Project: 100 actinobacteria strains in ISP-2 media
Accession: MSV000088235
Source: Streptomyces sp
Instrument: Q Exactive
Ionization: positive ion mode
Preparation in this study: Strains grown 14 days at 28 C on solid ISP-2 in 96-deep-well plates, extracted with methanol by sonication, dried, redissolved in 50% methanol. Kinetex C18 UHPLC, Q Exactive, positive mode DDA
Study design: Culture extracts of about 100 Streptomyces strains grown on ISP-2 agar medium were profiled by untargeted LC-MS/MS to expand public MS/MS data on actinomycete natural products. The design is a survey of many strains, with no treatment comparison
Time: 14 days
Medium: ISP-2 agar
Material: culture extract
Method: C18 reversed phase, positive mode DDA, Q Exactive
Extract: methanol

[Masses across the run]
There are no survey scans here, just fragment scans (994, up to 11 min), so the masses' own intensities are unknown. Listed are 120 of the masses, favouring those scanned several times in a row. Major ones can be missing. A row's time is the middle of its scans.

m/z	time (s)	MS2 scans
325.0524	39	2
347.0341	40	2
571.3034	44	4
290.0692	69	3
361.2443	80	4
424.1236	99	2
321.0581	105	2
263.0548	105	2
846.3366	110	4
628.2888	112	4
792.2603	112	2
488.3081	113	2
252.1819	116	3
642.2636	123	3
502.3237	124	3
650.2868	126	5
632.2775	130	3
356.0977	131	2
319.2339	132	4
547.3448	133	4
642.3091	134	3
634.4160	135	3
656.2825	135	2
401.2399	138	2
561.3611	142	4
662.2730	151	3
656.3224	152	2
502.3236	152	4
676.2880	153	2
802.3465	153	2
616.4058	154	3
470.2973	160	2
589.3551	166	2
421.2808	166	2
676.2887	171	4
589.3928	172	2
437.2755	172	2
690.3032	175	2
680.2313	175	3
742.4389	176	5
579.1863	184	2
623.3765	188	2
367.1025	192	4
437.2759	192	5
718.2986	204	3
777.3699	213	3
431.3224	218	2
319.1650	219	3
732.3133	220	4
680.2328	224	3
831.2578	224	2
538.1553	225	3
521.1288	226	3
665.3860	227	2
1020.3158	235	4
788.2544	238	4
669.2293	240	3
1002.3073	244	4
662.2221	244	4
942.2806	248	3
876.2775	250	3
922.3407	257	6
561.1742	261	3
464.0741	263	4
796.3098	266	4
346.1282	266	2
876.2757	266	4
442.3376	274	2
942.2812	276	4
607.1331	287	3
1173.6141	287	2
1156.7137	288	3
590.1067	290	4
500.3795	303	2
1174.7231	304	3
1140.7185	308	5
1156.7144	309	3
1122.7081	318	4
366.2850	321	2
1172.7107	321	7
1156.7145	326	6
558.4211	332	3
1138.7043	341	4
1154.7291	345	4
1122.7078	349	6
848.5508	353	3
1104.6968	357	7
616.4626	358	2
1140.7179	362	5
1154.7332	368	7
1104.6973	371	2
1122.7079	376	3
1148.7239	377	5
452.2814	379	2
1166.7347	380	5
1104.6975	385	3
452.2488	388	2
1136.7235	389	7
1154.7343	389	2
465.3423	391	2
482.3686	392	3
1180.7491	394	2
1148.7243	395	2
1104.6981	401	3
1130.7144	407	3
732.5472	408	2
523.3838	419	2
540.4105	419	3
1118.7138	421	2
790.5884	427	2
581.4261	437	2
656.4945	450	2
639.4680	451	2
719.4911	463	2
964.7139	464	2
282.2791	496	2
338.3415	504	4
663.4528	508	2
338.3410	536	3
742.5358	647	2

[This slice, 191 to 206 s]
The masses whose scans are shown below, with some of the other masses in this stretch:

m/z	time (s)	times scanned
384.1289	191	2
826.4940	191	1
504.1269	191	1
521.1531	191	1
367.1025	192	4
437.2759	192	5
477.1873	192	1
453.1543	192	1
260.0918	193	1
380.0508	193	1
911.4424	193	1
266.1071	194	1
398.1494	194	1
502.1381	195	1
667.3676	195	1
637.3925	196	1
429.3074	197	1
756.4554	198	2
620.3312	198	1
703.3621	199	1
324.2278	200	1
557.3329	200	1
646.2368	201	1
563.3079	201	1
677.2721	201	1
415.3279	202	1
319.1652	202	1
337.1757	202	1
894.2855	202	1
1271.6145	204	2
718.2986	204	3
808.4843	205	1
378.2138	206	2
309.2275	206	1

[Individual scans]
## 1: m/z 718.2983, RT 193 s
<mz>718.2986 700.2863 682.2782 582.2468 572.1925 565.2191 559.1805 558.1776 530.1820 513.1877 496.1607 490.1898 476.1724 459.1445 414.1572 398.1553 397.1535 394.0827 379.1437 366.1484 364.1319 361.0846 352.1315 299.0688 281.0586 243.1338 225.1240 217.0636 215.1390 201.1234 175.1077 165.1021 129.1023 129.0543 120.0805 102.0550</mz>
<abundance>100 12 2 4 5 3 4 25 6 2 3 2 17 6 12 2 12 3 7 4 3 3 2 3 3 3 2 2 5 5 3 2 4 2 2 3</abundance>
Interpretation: Losses from the precursor: H2O to 700.2863. By mass alone: 129.1023 C6H13N2O+, 120.0805 C8H10N+, 102.0550 C4H8NO2+. No confident formula. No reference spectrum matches.

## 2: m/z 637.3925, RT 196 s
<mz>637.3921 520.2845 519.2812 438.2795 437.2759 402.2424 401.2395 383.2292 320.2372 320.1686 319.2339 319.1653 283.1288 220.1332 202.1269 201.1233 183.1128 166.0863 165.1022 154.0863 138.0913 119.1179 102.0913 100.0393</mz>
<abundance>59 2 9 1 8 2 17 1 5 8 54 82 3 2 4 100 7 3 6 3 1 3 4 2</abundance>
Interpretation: [M+H]+ of C31H52N6O8; best candidate, uncertain: legonoxamine A, NCCCCCN(O)C(=O)CCC(=O)NCCCCCN(O)C(=O)CCC(=O)NCCCCCN(O)C(=O)Cc1ccccc1. Class: Benzene and substituted derivatives.
Ranked candidates for C31H52N6O8 [M+H]+:
- legonoxamine A, NCCCCCN(O)C(=O)CCC(=O)NCCCCCN(O)C(=O)CCC(=O)NCCCCCN(O)C(=O)Cc1ccccc1: 0.56
- not listed: 0.44
Peaks:
- m/z 637.3921 C31H53N6O8+ precursor
- m/z 519.2812 C26H39N4O7+
- m/z 437.2759 C22H37N4O5+
- m/z 401.2395 C18H33N4O6+
- m/z 319.2339 C14H31N4O4+
- m/z 201.1233 C9H17N2O3+
- m/z 183.1128 C9H15N2O2+
- m/z 165.1022 C9H13N2O+

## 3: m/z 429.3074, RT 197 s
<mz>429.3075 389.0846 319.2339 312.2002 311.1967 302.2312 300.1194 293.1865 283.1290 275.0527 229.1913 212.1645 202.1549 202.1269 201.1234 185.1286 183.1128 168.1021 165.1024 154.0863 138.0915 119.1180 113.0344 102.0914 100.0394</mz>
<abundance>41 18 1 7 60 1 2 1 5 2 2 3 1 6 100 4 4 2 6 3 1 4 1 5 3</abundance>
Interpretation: C21H41N4O5+; most likely C21H40N4O5 as [M+H]+. No structure assigned. A better scan would help confirm this.
Peaks:
- m/z 429.3075 C21H41N4O5+ precursor
- m/z 311.1967 C16H27N2O4+
- m/z 201.1234 C9H17N2O3+
- m/z 165.1024 C9H13N2O+
- m/z 102.0914 C5H12NO+

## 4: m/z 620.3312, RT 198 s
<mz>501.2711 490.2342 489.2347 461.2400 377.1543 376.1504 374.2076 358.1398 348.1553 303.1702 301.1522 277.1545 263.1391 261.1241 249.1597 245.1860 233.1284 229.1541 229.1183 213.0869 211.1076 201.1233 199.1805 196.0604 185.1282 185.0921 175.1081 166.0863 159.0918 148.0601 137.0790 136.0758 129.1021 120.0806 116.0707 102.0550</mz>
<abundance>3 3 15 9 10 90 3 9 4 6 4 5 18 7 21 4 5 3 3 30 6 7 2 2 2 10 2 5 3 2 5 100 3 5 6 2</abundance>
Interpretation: C30H46N5O9+; most likely C30H45N5O9 as [M+H]+. No structure assigned. Class: Polypeptides.
Peaks:
- m/z 489.2347 C24H33N4O7+
- m/z 461.2400 C23H33N4O6+
- m/z 376.1504 C18H22N3O6+
- m/z 358.1398 C18H20N3O5+
- m/z 348.1553 C17H22N3O5+
- m/z 303.1702 C17H23N2O3+
- m/z 277.1545 C15H21N2O3+
- m/z 263.1391 C14H19N2O3+
- m/z 261.1241 C14H17N2O3+
- m/z 249.1597 C14H21N2O2+
- m/z 245.1860 C12H25N2O3+
- m/z 233.1284 C13H17N2O2+
- m/z 213.0869 C9H13N2O4+
- m/z 211.1076 C10H15N2O3+
- m/z 201.1233 C9H17N2O3+
- m/z 185.0921 C8H13N2O3+
- m/z 166.0863 C9H12NO2+
- m/z 136.0758 C8H10NO+
- m/z 120.0806 C8H10N+
- m/z 116.0707 C5H10NO2+

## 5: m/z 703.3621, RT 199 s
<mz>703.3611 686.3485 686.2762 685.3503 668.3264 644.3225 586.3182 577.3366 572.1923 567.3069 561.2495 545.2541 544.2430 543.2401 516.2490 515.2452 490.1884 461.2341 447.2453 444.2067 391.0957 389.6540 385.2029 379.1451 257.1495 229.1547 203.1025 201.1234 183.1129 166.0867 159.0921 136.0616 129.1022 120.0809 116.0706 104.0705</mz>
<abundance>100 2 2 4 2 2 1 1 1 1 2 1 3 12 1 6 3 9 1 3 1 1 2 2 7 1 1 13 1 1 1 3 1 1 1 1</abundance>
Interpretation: Best ion formula, uncertain: C32H52N6NaO10+. This ion alone may not settle the call.
Peaks:
- m/z 703.3611 C32H52N6NaO10+ precursor
- m/z 685.3503 C32H50N6NaO9+
- m/z 490.1884 C20H29N5NaO8+
- m/z 391.0957 C13H16N6NaO7+
- m/z 229.1547 C11H21N2O3+
- m/z 201.1234 C9H17N2O3+
- m/z 183.1129 C9H15N2O2+
- m/z 166.0867 C9H12NO2+
- m/z 159.0921 C10H11N2+
- m/z 136.0616 C5H6N5+
- m/z 129.1022 C6H13N2O+
- m/z 120.0809 C8H10N+
- m/z 116.0706 C5H10NO2+
- m/z 104.0705 C4H10NO2+

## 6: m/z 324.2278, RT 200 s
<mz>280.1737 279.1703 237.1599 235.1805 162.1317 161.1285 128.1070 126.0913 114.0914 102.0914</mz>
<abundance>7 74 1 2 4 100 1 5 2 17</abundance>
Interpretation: Losses from the precursor: C2H7N to 279.1703. Ranked ion formulas (unconfirmed): C17H30N3O3+ 0.89. The first would be C17H29N3O3 as [M+H]+. If C17H30N3O3+: fragments: 279.1703 C15H23N2O3+, 161.1285 C7H17N2O2+, 126.0913 C7H12NO+, 102.0914 C5H12NO+. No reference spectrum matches.

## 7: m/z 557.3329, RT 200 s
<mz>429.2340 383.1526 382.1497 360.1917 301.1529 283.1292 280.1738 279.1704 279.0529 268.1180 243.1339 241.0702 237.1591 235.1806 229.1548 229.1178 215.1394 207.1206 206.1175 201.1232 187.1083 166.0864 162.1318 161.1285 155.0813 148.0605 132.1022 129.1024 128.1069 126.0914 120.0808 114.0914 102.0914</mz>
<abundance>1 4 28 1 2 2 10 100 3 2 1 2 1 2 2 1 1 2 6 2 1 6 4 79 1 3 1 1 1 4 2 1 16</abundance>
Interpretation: Possibly a dimer of the ion at 279.1704. By mass alone: 161.1285 C7H17N2O2+, 102.0914 C5H12NO+. No confident formula. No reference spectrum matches.

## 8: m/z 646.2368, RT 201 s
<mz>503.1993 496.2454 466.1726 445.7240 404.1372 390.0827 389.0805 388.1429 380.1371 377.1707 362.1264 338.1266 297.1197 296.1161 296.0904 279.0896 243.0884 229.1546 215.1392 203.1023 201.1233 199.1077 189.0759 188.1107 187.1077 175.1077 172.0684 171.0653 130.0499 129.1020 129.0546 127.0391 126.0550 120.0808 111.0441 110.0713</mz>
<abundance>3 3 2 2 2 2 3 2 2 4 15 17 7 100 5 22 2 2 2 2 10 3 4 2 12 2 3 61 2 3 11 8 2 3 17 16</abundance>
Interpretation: By mass alone: 129.0546 C6H9O3+, 127.0391 C6H7O3+, 111.0441 C6H7O2+, 110.0713 C5H8N3+. No confident formula. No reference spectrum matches.

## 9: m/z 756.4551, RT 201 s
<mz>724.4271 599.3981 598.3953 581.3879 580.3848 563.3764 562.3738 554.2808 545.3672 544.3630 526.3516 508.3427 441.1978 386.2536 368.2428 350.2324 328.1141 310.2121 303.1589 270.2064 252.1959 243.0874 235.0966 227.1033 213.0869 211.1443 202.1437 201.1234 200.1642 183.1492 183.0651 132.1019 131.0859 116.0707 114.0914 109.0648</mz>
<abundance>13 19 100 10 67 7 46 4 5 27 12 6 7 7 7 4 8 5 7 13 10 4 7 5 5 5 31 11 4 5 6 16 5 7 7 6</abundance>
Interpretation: Losses from the precursor: CH4O to 724.4271. By mass alone: 132.1019 C6H14NO2+, 116.0707 C5H10NO2+, 114.0914 C6H12NO+, 109.0648 C7H9O+. Ranked ion formulas (unconfirmed): C39H66NO13+ 0.10. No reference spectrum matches.

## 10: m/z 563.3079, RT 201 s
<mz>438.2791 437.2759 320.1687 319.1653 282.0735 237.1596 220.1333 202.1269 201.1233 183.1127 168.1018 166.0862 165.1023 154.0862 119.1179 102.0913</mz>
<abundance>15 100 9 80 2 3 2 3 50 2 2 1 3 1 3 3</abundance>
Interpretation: Ranked ion formulas (unconfirmed): C28H43N4O8+ 0.16. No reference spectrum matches.

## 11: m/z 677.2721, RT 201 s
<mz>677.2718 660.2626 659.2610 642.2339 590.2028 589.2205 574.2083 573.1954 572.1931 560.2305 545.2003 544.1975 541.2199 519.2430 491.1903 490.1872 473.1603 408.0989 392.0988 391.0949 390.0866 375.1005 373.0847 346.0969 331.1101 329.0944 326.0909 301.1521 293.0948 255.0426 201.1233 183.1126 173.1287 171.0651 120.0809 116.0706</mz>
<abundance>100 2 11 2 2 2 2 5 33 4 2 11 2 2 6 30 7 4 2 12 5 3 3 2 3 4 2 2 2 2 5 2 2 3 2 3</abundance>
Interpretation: Losses from the precursor: H2O to 659.2610. By mass alone: 173.1287 C8H17N2O2+, 120.0809 C8H10N+, 116.0706 C5H10NO2+. No confident formula. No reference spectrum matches.

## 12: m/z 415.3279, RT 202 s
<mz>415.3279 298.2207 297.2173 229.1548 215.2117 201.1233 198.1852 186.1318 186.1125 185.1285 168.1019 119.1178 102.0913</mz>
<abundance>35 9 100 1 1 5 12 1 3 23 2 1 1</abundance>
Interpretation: Ranked ion formulas (unconfirmed): C21H43N4O4+ 0.66. The first would be C21H42N4O4 as [M+H]+. If C21H43N4O4+: assigned ions: 297.2173 C16H29N2O3+, 201.1233 C9H17N2O3+, 198.1852 C12H24NO+, 185.1285 C9H17N2O2+. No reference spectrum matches.

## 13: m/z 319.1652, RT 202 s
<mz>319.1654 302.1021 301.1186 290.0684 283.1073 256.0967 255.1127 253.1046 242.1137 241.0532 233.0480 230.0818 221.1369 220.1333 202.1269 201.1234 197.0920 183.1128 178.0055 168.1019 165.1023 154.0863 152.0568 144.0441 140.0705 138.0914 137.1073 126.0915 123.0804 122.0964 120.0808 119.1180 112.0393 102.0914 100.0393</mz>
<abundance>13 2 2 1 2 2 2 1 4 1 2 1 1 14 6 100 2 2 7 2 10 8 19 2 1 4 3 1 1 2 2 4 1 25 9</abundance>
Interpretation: C17H23N2O4+; most likely C17H22N2O4 as [M+H]+. No structure assigned.
Ranked candidates for C17H22N2O4 [M+H]+:
- Terragine B, O=C(Cc1ccccc1)N(O)CCCCCN1C(=O)CCC1=O: 0.31
- not listed: 0.69
Peaks:
- m/z 319.1654 C17H23N2O4+ precursor
- m/z 220.1333 C13H18NO2+
- m/z 201.1234 C9H17N2O3+
- m/z 165.1023 C9H13N2O+
- m/z 154.0863 C8H12NO2+
- m/z 102.0914 C5H12NO+
- m/z 100.0393 C4H6NO2+

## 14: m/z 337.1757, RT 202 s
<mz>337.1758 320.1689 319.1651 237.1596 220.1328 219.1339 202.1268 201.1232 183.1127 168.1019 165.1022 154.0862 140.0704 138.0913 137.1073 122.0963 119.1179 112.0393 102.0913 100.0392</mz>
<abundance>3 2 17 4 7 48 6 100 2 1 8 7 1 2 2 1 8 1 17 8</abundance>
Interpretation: [M+H]+ of C17H24N2O5; best candidate, uncertain: legonoxamine B, O=C(O)CCC(=O)NCCCCCN(O)C(=O)Cc1ccccc1.
Ranked candidates for C17H24N2O5 [M+H]+:
- legonoxamine B, O=C(O)CCC(=O)NCCCCCN(O)C(=O)Cc1ccccc1: 0.70
- not listed: 0.30
Peaks:
- m/z 337.1758 C17H25N2O5+ precursor
- m/z 319.1651 C17H23N2O4+
- m/z 220.1328 C13H18NO2+
- m/z 219.1339 C9H19N2O4+
- m/z 201.1232 C9H17N2O3+
- m/z 165.1022 C9H13N2O+
- m/z 154.0862 C8H12NO2+
- m/z 119.1179 C5H15N2O+
- m/z 102.0913 C5H12NO+
- m/z 100.0392 C4H6NO2+

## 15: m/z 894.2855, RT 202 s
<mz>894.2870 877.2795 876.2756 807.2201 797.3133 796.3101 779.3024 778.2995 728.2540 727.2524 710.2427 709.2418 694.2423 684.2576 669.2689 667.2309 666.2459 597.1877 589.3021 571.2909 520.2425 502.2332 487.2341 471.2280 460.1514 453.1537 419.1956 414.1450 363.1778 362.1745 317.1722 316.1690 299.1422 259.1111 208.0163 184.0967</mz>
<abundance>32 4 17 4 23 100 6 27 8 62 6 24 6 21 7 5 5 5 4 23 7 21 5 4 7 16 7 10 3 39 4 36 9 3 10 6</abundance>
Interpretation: Losses from the precursor: H2O to 876.2756, H3PO4 to 796.3101. No confident formula. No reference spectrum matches.

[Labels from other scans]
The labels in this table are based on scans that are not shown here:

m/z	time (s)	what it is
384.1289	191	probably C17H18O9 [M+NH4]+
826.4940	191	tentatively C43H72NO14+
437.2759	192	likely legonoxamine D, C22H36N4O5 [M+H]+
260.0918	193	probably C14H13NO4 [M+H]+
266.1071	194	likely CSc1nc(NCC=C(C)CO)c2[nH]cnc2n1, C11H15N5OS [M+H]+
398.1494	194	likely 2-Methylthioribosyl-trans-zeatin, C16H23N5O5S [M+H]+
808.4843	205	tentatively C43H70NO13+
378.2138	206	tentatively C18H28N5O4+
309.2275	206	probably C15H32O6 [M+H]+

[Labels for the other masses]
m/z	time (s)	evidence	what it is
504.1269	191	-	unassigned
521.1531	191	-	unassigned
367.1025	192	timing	probably [M+H]+ of the molecule that gives 384.1289 (C17H18O9)
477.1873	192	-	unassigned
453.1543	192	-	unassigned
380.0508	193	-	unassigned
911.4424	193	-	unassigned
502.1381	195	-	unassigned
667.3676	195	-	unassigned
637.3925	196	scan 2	tentatively legonoxamine A, C31H52N6O8 [M+H]+
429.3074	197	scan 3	probably C21H40N4O5 [M+H]+
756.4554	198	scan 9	unassigned
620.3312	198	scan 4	probably C30H45N5O9 [M+H]+
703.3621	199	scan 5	tentatively C32H52N6NaO10+
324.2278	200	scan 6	unassigned
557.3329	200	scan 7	unassigned
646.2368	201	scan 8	unassigned
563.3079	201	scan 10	unassigned
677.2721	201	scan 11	unassigned
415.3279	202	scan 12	unassigned
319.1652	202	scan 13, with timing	probably [M+H-H2O]+ of the molecule that gives 337.1757 (tentatively legonoxamine B)
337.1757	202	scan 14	tentatively legonoxamine B, C17H24N2O5 [M+H]+
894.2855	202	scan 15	unassigned
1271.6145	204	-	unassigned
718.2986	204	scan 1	unassigned

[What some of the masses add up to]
- At 191 s, 2 masses probably come from one molecule, C17H18O9: 384.1289 [M+NH4]+ and 367.1025 [M+H]+.
- At 202 s, 2 masses probably come from one molecule, tentatively legonoxamine B (C17H24N2O5): 337.1757 [M+H]+ and 319.1652 [M+H-H2O]+.